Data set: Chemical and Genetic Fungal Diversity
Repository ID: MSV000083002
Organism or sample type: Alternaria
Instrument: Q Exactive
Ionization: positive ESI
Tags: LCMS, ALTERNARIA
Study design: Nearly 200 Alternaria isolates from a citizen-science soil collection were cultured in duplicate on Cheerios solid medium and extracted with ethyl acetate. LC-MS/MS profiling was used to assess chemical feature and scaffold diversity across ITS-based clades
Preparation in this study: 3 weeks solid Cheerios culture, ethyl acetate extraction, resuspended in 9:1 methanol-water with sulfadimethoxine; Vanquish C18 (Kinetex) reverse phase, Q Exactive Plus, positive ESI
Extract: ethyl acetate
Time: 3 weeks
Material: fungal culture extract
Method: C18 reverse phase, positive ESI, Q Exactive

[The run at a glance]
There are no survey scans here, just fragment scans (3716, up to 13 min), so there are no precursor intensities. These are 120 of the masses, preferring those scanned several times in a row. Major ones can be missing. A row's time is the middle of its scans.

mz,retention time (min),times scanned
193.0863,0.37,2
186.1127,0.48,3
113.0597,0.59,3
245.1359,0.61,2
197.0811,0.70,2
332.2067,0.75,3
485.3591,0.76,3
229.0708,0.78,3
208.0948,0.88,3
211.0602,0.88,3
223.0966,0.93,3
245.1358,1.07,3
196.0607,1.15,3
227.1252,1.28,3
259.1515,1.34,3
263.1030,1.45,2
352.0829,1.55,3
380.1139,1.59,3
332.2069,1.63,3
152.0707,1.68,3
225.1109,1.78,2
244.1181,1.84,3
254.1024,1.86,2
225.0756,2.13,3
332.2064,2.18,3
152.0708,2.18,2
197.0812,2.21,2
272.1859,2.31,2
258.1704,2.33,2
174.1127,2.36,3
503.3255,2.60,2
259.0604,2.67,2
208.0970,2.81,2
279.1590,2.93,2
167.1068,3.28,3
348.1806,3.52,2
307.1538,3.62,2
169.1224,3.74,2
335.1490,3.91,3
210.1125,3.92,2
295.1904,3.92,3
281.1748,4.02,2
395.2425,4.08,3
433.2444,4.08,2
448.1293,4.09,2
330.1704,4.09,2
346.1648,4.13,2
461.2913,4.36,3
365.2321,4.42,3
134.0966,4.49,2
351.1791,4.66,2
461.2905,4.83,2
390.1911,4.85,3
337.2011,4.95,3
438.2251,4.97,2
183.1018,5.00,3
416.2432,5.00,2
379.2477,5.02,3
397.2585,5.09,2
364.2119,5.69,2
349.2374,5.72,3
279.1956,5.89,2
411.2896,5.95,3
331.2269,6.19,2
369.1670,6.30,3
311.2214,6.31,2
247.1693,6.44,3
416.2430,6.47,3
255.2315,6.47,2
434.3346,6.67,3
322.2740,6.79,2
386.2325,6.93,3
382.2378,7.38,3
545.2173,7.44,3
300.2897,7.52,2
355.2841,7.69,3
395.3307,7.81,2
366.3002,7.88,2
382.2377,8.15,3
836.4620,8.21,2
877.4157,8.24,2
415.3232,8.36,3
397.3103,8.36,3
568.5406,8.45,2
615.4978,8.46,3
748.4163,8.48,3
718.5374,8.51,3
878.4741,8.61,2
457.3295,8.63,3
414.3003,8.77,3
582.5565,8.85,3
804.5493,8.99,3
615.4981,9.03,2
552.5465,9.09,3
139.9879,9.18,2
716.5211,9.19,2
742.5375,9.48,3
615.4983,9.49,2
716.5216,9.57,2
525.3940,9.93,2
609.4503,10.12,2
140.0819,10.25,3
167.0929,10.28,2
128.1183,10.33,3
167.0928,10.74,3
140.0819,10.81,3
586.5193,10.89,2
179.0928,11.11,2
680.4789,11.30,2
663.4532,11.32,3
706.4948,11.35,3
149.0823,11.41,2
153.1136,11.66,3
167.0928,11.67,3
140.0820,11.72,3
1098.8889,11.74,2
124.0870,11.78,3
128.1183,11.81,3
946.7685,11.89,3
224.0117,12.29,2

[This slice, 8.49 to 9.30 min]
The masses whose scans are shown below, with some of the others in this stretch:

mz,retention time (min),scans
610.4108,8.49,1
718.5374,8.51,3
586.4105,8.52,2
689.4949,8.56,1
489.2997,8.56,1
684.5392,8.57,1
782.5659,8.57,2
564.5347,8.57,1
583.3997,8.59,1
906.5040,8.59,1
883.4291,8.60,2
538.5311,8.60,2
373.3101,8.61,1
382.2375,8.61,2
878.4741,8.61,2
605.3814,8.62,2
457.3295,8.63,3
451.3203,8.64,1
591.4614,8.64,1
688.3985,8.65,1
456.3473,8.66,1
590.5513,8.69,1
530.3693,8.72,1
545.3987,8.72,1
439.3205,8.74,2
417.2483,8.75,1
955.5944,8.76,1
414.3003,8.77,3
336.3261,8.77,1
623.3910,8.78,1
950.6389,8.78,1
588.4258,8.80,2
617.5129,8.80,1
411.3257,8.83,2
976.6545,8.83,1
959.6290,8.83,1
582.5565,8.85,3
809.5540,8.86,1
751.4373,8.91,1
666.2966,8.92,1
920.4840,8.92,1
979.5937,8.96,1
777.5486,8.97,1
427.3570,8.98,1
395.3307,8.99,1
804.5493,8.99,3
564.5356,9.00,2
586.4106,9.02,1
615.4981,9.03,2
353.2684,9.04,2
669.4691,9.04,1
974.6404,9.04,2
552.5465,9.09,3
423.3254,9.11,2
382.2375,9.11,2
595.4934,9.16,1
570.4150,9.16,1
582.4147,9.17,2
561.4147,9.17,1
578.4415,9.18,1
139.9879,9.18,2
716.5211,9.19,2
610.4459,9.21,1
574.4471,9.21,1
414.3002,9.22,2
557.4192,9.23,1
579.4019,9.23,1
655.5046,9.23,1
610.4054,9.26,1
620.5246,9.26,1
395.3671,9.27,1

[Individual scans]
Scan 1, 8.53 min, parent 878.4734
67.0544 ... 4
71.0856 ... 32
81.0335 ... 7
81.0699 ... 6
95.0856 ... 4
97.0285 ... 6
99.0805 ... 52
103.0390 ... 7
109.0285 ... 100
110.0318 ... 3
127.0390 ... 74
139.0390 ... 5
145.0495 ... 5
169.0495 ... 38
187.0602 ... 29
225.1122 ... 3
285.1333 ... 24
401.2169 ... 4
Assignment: Ion C42H72NO18+, likely [M+NH4]+ of C42H68O18; structure open. Estimated probability 0.82.
Peaks:
  m/z 67.0544 C5H7+
  m/z 71.0856 C5H11+
  m/z 81.0335 C5H5O+
  m/z 81.0699 C6H9+
  m/z 95.0856 C7H11+
  m/z 97.0285 C5H5O2+
  m/z 99.0805 C6H11O+
  m/z 103.0390 C4H7O3+
  m/z 109.0285 C6H5O2+
  m/z 127.0390 C6H7O3+
  m/z 139.0390 C7H7O3+
  m/z 145.0495 C6H9O4+
  m/z 169.0495 C8H9O4+
  m/z 187.0602 C8H11O5+
  m/z 285.1333 C14H21O6+

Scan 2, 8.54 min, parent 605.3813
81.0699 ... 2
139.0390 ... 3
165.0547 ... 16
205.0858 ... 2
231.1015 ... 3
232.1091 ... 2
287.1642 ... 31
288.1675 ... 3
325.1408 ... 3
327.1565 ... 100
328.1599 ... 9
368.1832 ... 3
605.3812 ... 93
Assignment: Ion C36H54NaO6+, likely [M+Na]+ of C36H54O6; structure open. Estimated probability 0.82.
Peaks:
  m/z 165.0547 C9H9O3+
  m/z 287.1642 C18H23O3+
  m/z 327.1565 C18H24NaO4+
  m/z 605.3812 precursor

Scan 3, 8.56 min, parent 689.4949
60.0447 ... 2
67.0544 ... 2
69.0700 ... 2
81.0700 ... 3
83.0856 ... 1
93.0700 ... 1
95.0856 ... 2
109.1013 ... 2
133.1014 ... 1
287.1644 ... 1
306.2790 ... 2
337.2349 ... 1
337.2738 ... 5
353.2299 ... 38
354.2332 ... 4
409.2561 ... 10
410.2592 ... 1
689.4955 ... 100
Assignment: Fragments with one fitting formula: 95.0856 C7H11+, 81.0700 C6H9+, 69.0700 C5H9+, 67.0544 C5H7+.

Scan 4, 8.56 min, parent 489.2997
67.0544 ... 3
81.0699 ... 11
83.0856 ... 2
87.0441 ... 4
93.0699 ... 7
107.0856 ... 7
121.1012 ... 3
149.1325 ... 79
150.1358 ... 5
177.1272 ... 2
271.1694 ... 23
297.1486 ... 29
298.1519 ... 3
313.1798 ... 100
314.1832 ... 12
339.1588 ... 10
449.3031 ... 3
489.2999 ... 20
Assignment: Precursor ion composition C32H41O4+; no structure assigned.
Peaks:
  m/z 81.0699 C6H9+
  m/z 87.0441 C4H7O2+
  m/z 93.0699 C7H9+
  m/z 107.0856 C8H11+
  m/z 149.1325 C11H17+
  m/z 271.1694 C18H23O2+
  m/z 297.1486 C19H21O3+
  m/z 313.1798 C20H25O3+
  m/z 339.1588 C21H23O4+
  m/z 489.2999 precursor

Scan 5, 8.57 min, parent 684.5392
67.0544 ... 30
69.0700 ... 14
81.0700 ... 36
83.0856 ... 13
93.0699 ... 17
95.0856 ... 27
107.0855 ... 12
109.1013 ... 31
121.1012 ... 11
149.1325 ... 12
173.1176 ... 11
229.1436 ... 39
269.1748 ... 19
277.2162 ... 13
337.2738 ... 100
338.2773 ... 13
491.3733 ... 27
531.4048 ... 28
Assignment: Ion formula probably C39H74NO8+. A better scan would help confirm this. Estimated probability 0.71.
Peaks:
  m/z 67.0544 C5H7+
  m/z 69.0700 C5H9+
  m/z 81.0700 C6H9+
  m/z 83.0856 C6H11+
  m/z 93.0699 C7H9+
  m/z 95.0856 C7H11+
  m/z 107.0855 C8H11+
  m/z 109.1013 C8H13+
  m/z 149.1325 C11H17+
  m/z 173.1176 C9H17O3+
  m/z 229.1436 C12H21O4+
  m/z 269.1748 C15H25O4+
  m/z 277.2162 C18H29O2+
  m/z 337.2738 C21H37O3+

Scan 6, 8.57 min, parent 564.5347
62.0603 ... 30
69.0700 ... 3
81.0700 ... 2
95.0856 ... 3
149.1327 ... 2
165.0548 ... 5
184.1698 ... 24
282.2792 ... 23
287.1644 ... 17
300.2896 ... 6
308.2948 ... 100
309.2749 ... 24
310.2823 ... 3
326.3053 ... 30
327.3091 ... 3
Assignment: Ion C36H70NO3+, likely [M+H]+ of C36H69NO3; structure open. Estimated probability 0.88.
Chance of each structure for C36H69NO3 [M+H]+:
  N-hexadecanoyl-N-(2-hydroxyethyl)octadec-9-enamide, CCCCCCCCC=CCCCCCCCC(=O)N(CCO)C(=O)CCCCCCCCCCCCCCC 19%
  CCCCCCCCC=CCCCCCCCC(=O)NCCOC(=O)CCCCCCCCCCCCCCC (in silico) 10%
  CCCCCCCCC=CCCCCCCCC(=O)OCCNC(=O)CCCCCCCCCCCCCCC (in silico) 7%
  something else 64%
Peaks:
  m/z 62.0603 C2H8NO+
  m/z 184.1698 C11H22NO+
  m/z 282.2792 C18H36NO+
  m/z 300.2896 C18H38NO2+
  m/z 308.2948 C20H38NO+
  m/z 326.3053 C20H40NO2+

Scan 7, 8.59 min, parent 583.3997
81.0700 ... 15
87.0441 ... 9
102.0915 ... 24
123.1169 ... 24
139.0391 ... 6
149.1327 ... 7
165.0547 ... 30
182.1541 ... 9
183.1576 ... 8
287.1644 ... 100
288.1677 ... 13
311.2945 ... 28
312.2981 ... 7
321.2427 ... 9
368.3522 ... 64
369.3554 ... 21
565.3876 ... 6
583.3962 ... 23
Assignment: Appears at about the same time as scan 2, and together they fit one molecule, C36H54O6, as [M+Na]+ there and [M+H]+ here. That would make the ion C36H55O6+.
Peaks:
  m/z 81.0700 C6H9+
  m/z 87.0441 C4H7O2+
  m/z 123.1169 C9H15+
  m/z 139.0391 C7H7O3+
  m/z 149.1327 C11H17+
  m/z 165.0547 C9H9O3+
  m/z 287.1644 C18H23O3+
  m/z 311.2945 C20H39O2+
  m/z 321.2427 C20H33O3+
  m/z 565.3876 C36H53O5+ (loss of H2O)
  m/z 583.3962 precursor

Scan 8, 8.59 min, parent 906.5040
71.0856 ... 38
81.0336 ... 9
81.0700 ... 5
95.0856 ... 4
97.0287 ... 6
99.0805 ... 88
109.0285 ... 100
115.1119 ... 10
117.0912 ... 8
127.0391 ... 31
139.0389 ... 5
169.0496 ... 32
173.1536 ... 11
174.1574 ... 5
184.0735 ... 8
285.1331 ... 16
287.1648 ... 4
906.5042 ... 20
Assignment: Ion formula probably C44H76NO18+. Estimated probability 0.69.
Peaks:
  m/z 71.0856 C5H11+
  m/z 81.0336 C5H5O+
  m/z 81.0700 C6H9+
  m/z 97.0287 C5H5O2+
  m/z 99.0805 C6H11O+
  m/z 109.0285 C6H5O2+
  m/z 115.1119 C7H15O+
  m/z 117.0912 C6H13O2+
  m/z 127.0391 C6H7O3+
  m/z 139.0389 C7H7O3+
  m/z 169.0496 C8H9O4+
  m/z 173.1536 C10H21O2+
  m/z 285.1331 C14H21O6+
  m/z 287.1648 C18H23O3+
  m/z 906.5042 precursor

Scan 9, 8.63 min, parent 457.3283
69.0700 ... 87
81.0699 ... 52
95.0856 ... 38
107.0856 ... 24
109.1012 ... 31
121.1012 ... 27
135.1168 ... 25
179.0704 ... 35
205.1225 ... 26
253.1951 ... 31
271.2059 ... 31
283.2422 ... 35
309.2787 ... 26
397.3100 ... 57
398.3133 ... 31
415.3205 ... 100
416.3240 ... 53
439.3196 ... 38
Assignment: Candidate ion formulas, none certain: C27H46NaO4+, score 0.08. Fragments with one fitting formula: 135.1168 C10H15+, 109.1012 C8H13+, 107.0856 C8H11+, 95.0856 C7H11+, 81.0699 C6H9+, 69.0700 C5H9+.

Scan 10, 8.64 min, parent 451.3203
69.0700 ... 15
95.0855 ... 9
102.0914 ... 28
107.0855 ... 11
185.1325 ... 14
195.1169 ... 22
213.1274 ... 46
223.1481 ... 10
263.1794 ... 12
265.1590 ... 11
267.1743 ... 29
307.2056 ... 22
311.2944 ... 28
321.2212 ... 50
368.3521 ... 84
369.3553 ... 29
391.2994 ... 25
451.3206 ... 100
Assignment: Ion formula probably C30H43O3+. Estimated probability 0.73.
Peaks:
  m/z 69.0700 C5H9+
  m/z 95.0855 C7H11+
  m/z 107.0855 C8H11+
  m/z 185.1325 C14H17+
  m/z 195.1169 C15H15+
  m/z 213.1274 C15H17O+
  m/z 223.1481 C17H19+
  m/z 263.1794 C20H23+
  m/z 265.1590 C19H21O+
  m/z 267.1743 C19H23O+
  m/z 307.2056 C22H27O+
  m/z 321.2212 C23H29O+
  m/z 391.2994 C28H39O+ (loss of C2H4O2)
  m/z 451.3206 precursor

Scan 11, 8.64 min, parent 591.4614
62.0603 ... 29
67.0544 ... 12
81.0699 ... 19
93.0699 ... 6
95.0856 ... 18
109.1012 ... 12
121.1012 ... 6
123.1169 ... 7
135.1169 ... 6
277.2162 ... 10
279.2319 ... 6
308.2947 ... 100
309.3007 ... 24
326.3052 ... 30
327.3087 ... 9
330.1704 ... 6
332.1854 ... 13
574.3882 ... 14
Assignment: Ion formula probably C36H63O6+. A better scan would help confirm this. Some main peaks are unassigned, so the spectrum may be mixed.

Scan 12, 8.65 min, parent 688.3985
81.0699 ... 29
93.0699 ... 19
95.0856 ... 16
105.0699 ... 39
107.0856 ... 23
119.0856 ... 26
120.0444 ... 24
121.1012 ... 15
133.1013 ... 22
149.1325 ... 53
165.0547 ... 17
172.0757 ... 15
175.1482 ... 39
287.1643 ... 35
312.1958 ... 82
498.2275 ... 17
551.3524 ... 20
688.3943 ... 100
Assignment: Candidate ion formulas, none certain: C45H54NO5+, score 0.19. Fragments with one fitting formula: 149.1325 C11H17+, 119.0856 C9H11+, 107.0856 C8H11+, 105.0699 C8H9+, 95.0856 C7H11+, 93.0699 C7H9+, 81.0699 C6H9+.

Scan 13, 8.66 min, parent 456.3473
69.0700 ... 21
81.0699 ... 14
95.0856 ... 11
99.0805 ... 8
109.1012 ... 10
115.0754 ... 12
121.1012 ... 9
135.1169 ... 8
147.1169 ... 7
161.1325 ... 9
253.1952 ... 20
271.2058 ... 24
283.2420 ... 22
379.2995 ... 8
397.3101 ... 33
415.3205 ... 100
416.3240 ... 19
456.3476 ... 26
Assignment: Ion formula probably C29H46NO3+. Estimated probability 0.55.
Peaks:
  m/z 69.0700 C5H9+
  m/z 81.0699 C6H9+
  m/z 95.0856 C7H11+
  m/z 99.0805 C6H11O+
  m/z 109.1012 C8H13+
  m/z 115.0754 C6H11O2+
  m/z 135.1169 C10H15+
  m/z 161.1325 C12H17+
  m/z 253.1952 C19H25+
  m/z 271.2058 C19H27O+
  m/z 283.2420 C21H31+
  m/z 379.2995 C27H39O+ (loss of C2H7NO2)
  m/z 397.3101 C27H41O2+ (loss of C2H5NO)
  m/z 415.3205 C27H43O3+ (loss of C2H3N)
  m/z 456.3476 precursor

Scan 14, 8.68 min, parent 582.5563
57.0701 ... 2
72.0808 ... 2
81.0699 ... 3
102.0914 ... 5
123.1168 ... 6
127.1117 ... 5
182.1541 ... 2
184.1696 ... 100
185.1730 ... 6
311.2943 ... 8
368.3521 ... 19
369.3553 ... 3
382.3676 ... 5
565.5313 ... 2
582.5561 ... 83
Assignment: Ion formula probably C35H72N3O3+. A better scan would help confirm this. Estimated probability 0.70.
Peaks:
  m/z 102.0914 C5H12NO+
  m/z 123.1168 C9H15+
  m/z 127.1117 C8H15O+
  m/z 184.1696 C11H22NO+
  m/z 311.2943 C20H39O2+
  m/z 368.3521 C23H46NO2+
  m/z 382.3676 C24H48NO2+
  m/z 582.5561 precursor

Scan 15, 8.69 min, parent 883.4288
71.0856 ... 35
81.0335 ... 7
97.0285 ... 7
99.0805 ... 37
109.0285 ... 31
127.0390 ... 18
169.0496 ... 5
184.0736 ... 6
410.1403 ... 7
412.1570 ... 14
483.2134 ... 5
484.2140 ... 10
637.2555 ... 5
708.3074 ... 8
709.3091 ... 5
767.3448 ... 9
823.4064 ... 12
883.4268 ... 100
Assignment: Comes out with scan 1, and the two masses fit one molecule, C42H68O18, as [M+NH4]+ there and [M+Na]+ here. That would make the ion C42H68NaO18+.
Peaks:
  m/z 71.0856 C5H11+
  m/z 81.0335 C5H5O+
  m/z 97.0285 C5H5O2+
  m/z 99.0805 C6H11O+
  m/z 109.0285 C6H5O2+
  m/z 127.0390 C6H7O3+
  m/z 169.0496 C8H9O4+
  m/z 767.3448 C36H56NaO16+
  m/z 823.4064 C40H64NaO16+ (loss of C2H4O2)
  m/z 883.4268 precursor

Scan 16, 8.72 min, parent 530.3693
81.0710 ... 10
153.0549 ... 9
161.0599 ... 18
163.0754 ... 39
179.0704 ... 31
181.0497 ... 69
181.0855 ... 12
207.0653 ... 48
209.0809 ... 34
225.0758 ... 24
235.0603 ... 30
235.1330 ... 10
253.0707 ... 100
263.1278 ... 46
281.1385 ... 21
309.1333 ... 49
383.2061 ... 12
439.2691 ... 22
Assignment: Ion C28H52NO8+, likely [M+NH4]+ of C28H48O8; structure open. Estimated probability 0.86.
Peaks:
  m/z 153.0549 C8H9O3+
  m/z 161.0599 C10H9O2+
  m/z 163.0754 C10H11O2+
  m/z 179.0704 C10H11O3+
  m/z 181.0497 C9H9O4+
  m/z 181.0855 C10H13O3+
  m/z 207.0653 C11H11O4+
  m/z 209.0809 C11H13O4+
  m/z 225.0758 C11H13O5+
  m/z 235.0603 C12H11O5+
  m/z 235.1330 C14H19O3+
  m/z 253.0707 C12H13O6+
  m/z 263.1278 C15H19O4+
  m/z 281.1385 C15H21O5+

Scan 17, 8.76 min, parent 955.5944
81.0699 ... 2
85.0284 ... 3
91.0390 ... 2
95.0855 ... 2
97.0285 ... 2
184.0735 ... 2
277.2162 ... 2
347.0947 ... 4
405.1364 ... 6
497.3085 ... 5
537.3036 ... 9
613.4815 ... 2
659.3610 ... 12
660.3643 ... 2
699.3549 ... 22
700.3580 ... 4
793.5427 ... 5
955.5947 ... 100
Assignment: Mass differences fit C6H10O5 to 793.5427. Fragments with one fitting formula: 97.0285 C5H5O2+, 95.0855 C7H11+, 91.0390 C3H7O3+, 85.0284 C4H5O2+, 81.0699 C6H9+.

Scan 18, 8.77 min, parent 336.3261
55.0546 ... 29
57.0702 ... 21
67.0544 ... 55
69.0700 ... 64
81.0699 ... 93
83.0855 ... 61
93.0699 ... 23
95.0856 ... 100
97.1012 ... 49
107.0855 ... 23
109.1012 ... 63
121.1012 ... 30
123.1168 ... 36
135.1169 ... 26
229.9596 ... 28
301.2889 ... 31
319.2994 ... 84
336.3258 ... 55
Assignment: Tentatively the lipid FA 22:2 amide (C22H41NO, [M+H]+). Estimated probability 0.92.
Peaks:
  m/z 55.0546 C4H7+
  m/z 57.0702 C4H9+
  m/z 67.0544 C5H7+
  m/z 69.0700 C5H9+
  m/z 81.0699 C6H9+
  m/z 83.0855 C6H11+
  m/z 93.0699 C7H9+
  m/z 95.0856 C7H11+
  m/z 97.1012 C7H13+
  m/z 107.0855 C8H11+
  m/z 109.1012 C8H13+
  m/z 123.1168 C9H15+
  m/z 135.1169 C10H15+
  m/z 301.2889 C22H37+ (loss of H2O + NH3)
  m/z 319.2994 C22H39O+ (loss of NH3)
  m/z 336.3258 precursor

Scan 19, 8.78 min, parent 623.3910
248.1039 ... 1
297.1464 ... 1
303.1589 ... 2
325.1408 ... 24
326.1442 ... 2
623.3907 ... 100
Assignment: Ion formula probably C36H56NaO7+. Another ion of the same compound would help confirm this. Estimated probability 0.62.
Peaks:
  m/z 297.1464 C17H22NaO3+
  m/z 303.1589 C18H23O4+
  m/z 325.1408 C18H22NaO4+
  m/z 623.3907 precursor

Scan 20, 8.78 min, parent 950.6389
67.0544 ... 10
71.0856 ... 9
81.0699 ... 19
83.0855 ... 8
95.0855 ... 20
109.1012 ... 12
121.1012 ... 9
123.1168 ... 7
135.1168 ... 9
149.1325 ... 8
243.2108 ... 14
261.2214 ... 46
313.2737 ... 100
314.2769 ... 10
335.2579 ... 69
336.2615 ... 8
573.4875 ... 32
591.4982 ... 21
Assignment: Fragments with one fitting formula: 149.1325 C11H17+, 135.1168 C10H15+, 123.1168 C9H15+, 109.1012 C8H13+, 95.0855 C7H11+, 83.0855 C6H11+, 81.0699 C6H9+, 71.0856 C5H11+, 67.0544 C5H7+.

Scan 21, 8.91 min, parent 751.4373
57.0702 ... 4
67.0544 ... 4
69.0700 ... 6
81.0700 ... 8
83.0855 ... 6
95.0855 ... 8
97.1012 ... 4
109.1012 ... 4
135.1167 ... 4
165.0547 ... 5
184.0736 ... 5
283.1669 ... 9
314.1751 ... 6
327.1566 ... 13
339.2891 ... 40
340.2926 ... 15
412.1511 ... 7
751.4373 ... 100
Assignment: Fragments with one fitting formula: 135.1167 C10H15+, 109.1012 C8H13+, 97.1012 C7H13+, 95.0855 C7H11+, 83.0855 C6H11+, 81.0700 C6H9+, 69.0700 C5H9+, 67.0544 C5H7+, 57.0702 C4H9+.

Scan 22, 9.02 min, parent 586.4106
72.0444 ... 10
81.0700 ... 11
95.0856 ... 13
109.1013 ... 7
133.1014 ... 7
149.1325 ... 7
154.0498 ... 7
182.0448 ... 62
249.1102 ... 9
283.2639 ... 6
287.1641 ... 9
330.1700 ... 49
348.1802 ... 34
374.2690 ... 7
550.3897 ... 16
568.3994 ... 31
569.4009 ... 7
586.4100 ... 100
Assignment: Composition C35H56NO6+; not identified further. Estimated probability 0.97.
Peaks:
  m/z 72.0444 C3H6NO+
  m/z 81.0700 C6H9+
  m/z 95.0856 C7H11+
  m/z 109.1013 C8H13+
  m/z 149.1325 C11H17+
  m/z 154.0498 C7H8NO3+
  m/z 182.0448 C8H8NO4+
  m/z 283.2639 C18H35O2+
  m/z 287.1641 C18H23O3+
  m/z 330.1700 C19H24NO4+
  m/z 348.1802 C19H26NO5+
  m/z 374.2690 C23H36NO3+
  m/z 550.3897 C35H52NO4+ (loss of 2 H2O)
  m/z 568.3994 C35H54NO5+ (loss of H2O)
  m/z 586.4100 precursor

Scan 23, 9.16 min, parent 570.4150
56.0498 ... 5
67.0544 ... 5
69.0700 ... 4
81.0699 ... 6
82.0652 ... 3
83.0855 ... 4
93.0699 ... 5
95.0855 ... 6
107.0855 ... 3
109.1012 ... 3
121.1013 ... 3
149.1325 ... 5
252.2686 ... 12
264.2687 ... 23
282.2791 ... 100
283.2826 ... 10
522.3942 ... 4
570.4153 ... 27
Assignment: Composition C35H56NO5+; not identified further. Estimated probability 0.94.
Peaks:
  m/z 56.0498 C3H6N+
  m/z 67.0544 C5H7+
  m/z 81.0699 C6H9+
  m/z 93.0699 C7H9+
  m/z 95.0855 C7H11+
  m/z 149.1325 C11H17+
  m/z 252.2686 C17H34N+
  m/z 264.2687 C18H34N+
  m/z 282.2791 C18H36NO+
  m/z 570.4153 precursor

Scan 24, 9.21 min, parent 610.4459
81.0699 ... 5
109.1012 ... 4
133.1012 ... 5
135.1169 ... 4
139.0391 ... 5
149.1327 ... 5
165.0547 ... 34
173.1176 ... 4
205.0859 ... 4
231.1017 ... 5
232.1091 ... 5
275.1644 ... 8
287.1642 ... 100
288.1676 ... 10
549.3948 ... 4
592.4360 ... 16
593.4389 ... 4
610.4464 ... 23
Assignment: Precursor ion composition C38H60NO5+; no structure assigned.
Peaks:
  m/z 81.0699 C6H9+
  m/z 139.0391 C7H7O3+
  m/z 149.1327 C11H17+
  m/z 165.0547 C9H9O3+
  m/z 205.0859 C12H13O3+
  m/z 231.1017 C14H15O3+
  m/z 275.1644 C17H23O3+
  m/z 287.1642 C18H23O3+
  m/z 592.4360 C38H58NO4+ (loss of H2O)
  m/z 610.4464 precursor

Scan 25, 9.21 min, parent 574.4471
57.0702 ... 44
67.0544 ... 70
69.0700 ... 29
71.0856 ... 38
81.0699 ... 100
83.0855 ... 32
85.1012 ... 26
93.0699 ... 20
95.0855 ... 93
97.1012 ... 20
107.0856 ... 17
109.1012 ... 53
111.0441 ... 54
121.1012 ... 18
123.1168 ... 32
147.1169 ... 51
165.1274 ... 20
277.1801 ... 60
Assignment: Ion C35H60NO5+, likely [M+NH4]+ of C35H56O5; structure open. Estimated probability 0.98.
Peaks:
  m/z 57.0702 C4H9+
  m/z 67.0544 C5H7+
  m/z 69.0700 C5H9+
  m/z 71.0856 C5H11+
  m/z 81.0699 C6H9+
  m/z 83.0855 C6H11+
  m/z 85.1012 C6H13+
  m/z 93.0699 C7H9+
  m/z 95.0855 C7H11+
  m/z 97.1012 C7H13+
  m/z 107.0856 C8H11+
  m/z 109.1012 C8H13+
  m/z 111.0441 C6H7O2+
  m/z 123.1168 C9H15+
  m/z 165.1274 C11H17O+
  m/z 277.1801 C17H25O3+

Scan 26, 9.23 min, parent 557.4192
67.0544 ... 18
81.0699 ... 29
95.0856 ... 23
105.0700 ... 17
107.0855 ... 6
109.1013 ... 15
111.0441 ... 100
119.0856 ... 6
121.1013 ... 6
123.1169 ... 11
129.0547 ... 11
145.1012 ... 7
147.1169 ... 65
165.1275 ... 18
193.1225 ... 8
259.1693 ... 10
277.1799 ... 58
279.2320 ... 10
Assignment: Appears at about the same time as scan 25, and the two masses fit one molecule, C35H56O5, as [M+NH4]+ there and [M+H]+ here. So this ion is probably C35H57O5+.
Peaks:
  m/z 67.0544 C5H7+
  m/z 81.0699 C6H9+
  m/z 95.0856 C7H11+
  m/z 105.0700 C8H9+
  m/z 107.0855 C8H11+
  m/z 109.1013 C8H13+
  m/z 111.0441 C6H7O2+
  m/z 119.0856 C9H11+
  m/z 123.1169 C9H15+
  m/z 129.0547 C6H9O3+
  m/z 145.1012 C11H13+
  m/z 165.1275 C11H17O+
  m/z 193.1225 C12H17O2+
  m/z 259.1693 C17H23O2+
  m/z 277.1799 C17H25O3+
  m/z 279.2320 C18H31O2+

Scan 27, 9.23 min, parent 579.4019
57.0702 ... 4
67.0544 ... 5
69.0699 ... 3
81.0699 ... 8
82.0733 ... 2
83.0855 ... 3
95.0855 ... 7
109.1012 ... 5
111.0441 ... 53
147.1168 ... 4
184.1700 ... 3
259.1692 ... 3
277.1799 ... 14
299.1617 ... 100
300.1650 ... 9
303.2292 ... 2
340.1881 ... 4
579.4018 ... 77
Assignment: Appears at about the same time as scan 25, and the two masses fit one molecule, C35H56O5, as [M+NH4]+ there and [M+Na]+ here. The ion is then C35H56NaO5+.
Peaks:
  m/z 67.0544 C5H7+
  m/z 81.0699 C6H9+
  m/z 95.0855 C7H11+
  m/z 109.1012 C8H13+
  m/z 111.0441 C6H7O2+
  m/z 277.1799 C17H25O3+
  m/z 299.1617 C17H24NaO3+
  m/z 579.4018 precursor

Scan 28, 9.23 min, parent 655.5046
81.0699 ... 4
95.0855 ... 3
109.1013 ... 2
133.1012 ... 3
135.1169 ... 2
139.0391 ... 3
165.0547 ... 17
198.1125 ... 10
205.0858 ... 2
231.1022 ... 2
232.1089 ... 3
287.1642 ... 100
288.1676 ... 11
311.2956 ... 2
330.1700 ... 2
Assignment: Candidate ion formulas, none certain: C40H67N2O5+, score 0.39.

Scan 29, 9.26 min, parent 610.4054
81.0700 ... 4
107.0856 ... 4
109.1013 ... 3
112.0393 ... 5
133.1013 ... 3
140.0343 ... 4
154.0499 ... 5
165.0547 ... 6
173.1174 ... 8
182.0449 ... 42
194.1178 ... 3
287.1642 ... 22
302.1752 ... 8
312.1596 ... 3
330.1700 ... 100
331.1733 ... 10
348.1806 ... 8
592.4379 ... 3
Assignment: Fragments with one fitting formula: 173.1174 C9H17O3+, 154.0499 C7H8NO3+.

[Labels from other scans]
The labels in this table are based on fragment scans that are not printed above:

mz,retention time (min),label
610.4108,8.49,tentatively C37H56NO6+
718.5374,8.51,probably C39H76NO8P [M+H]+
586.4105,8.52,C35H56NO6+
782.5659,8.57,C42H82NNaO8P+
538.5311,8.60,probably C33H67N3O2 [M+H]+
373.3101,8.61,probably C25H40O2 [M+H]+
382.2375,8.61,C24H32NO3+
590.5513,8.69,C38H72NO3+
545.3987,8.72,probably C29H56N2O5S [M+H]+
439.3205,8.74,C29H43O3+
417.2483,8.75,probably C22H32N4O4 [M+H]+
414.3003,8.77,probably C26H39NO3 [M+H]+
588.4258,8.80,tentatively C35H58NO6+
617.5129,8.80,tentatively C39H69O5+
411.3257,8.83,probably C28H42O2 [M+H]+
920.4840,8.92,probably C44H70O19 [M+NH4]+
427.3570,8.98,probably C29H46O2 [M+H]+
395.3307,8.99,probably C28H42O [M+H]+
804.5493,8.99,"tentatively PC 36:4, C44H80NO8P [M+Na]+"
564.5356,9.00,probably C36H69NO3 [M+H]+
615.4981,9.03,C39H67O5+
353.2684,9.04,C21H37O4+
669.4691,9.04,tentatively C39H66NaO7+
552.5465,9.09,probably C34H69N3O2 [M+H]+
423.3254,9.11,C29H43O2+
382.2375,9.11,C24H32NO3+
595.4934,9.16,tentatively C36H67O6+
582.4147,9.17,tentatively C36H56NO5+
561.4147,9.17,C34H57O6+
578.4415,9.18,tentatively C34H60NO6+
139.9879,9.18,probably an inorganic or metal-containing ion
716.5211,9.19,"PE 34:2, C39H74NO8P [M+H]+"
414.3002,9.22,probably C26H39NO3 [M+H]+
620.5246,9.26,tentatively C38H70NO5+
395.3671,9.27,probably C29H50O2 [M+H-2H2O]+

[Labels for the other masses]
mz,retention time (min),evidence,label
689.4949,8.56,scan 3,unknown
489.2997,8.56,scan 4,C32H41O4+
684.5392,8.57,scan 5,tentatively C39H74NO8+
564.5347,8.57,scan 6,probably C36H69NO3 [M+H]+
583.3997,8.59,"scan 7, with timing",probably [M+H]+ of the molecule that gives 605.3814 (C36H54O6)
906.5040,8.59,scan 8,tentatively C44H76NO18+
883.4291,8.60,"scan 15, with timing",probably [M+Na]+ of the molecule that gives 878.4741 (C42H68O18)
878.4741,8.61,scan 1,probably C42H68O18 [M+NH4]+
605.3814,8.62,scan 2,probably C36H54O6 [M+Na]+
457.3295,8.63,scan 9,unknown
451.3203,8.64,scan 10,tentatively C30H43O3+
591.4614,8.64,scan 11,tentatively C36H63O6+ (the spectrum may be mixed)
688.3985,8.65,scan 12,unknown
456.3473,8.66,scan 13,tentatively C29H46NO3+
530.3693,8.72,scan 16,probably C28H48O8 [M+NH4]+
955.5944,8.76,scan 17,unknown
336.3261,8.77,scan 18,"tentatively FA 22:2 amide, C22H41NO [M+H]+, usually a lab contaminant"
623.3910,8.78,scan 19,tentatively C36H56NaO7+
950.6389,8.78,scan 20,unknown
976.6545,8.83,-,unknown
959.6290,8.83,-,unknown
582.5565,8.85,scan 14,tentatively C35H72N3O3+
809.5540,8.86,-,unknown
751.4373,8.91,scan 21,unknown
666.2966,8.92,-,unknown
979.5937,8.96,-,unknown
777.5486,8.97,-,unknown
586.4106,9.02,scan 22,C35H56NO6+
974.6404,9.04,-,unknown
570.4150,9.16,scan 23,C35H56NO5+
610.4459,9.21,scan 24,C38H60NO5+
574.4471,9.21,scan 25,probably C35H56O5 [M+NH4]+
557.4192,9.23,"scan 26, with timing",probably [M+H]+ of the molecule that gives 574.4471 (C35H56O5)
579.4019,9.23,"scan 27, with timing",probably [M+Na]+ of the molecule that gives 574.4471 (C35H56O5)
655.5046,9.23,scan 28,unknown
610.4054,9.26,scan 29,unknown

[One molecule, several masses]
- At 8.61 min, 2 masses probably come from one molecule, C42H68O18: 878.4741 [M+NH4]+ and 883.4291 [M+Na]+.
- At 8.62 min, 2 masses probably come from one molecule, C36H54O6: 605.3814 [M+Na]+ and 583.3997 [M+H]+.
- At 9.21 min, 3 masses probably come from one molecule, C35H56O5: 574.4471 [M+NH4]+, 557.4192 [M+H]+ and 579.4019 [M+Na]+.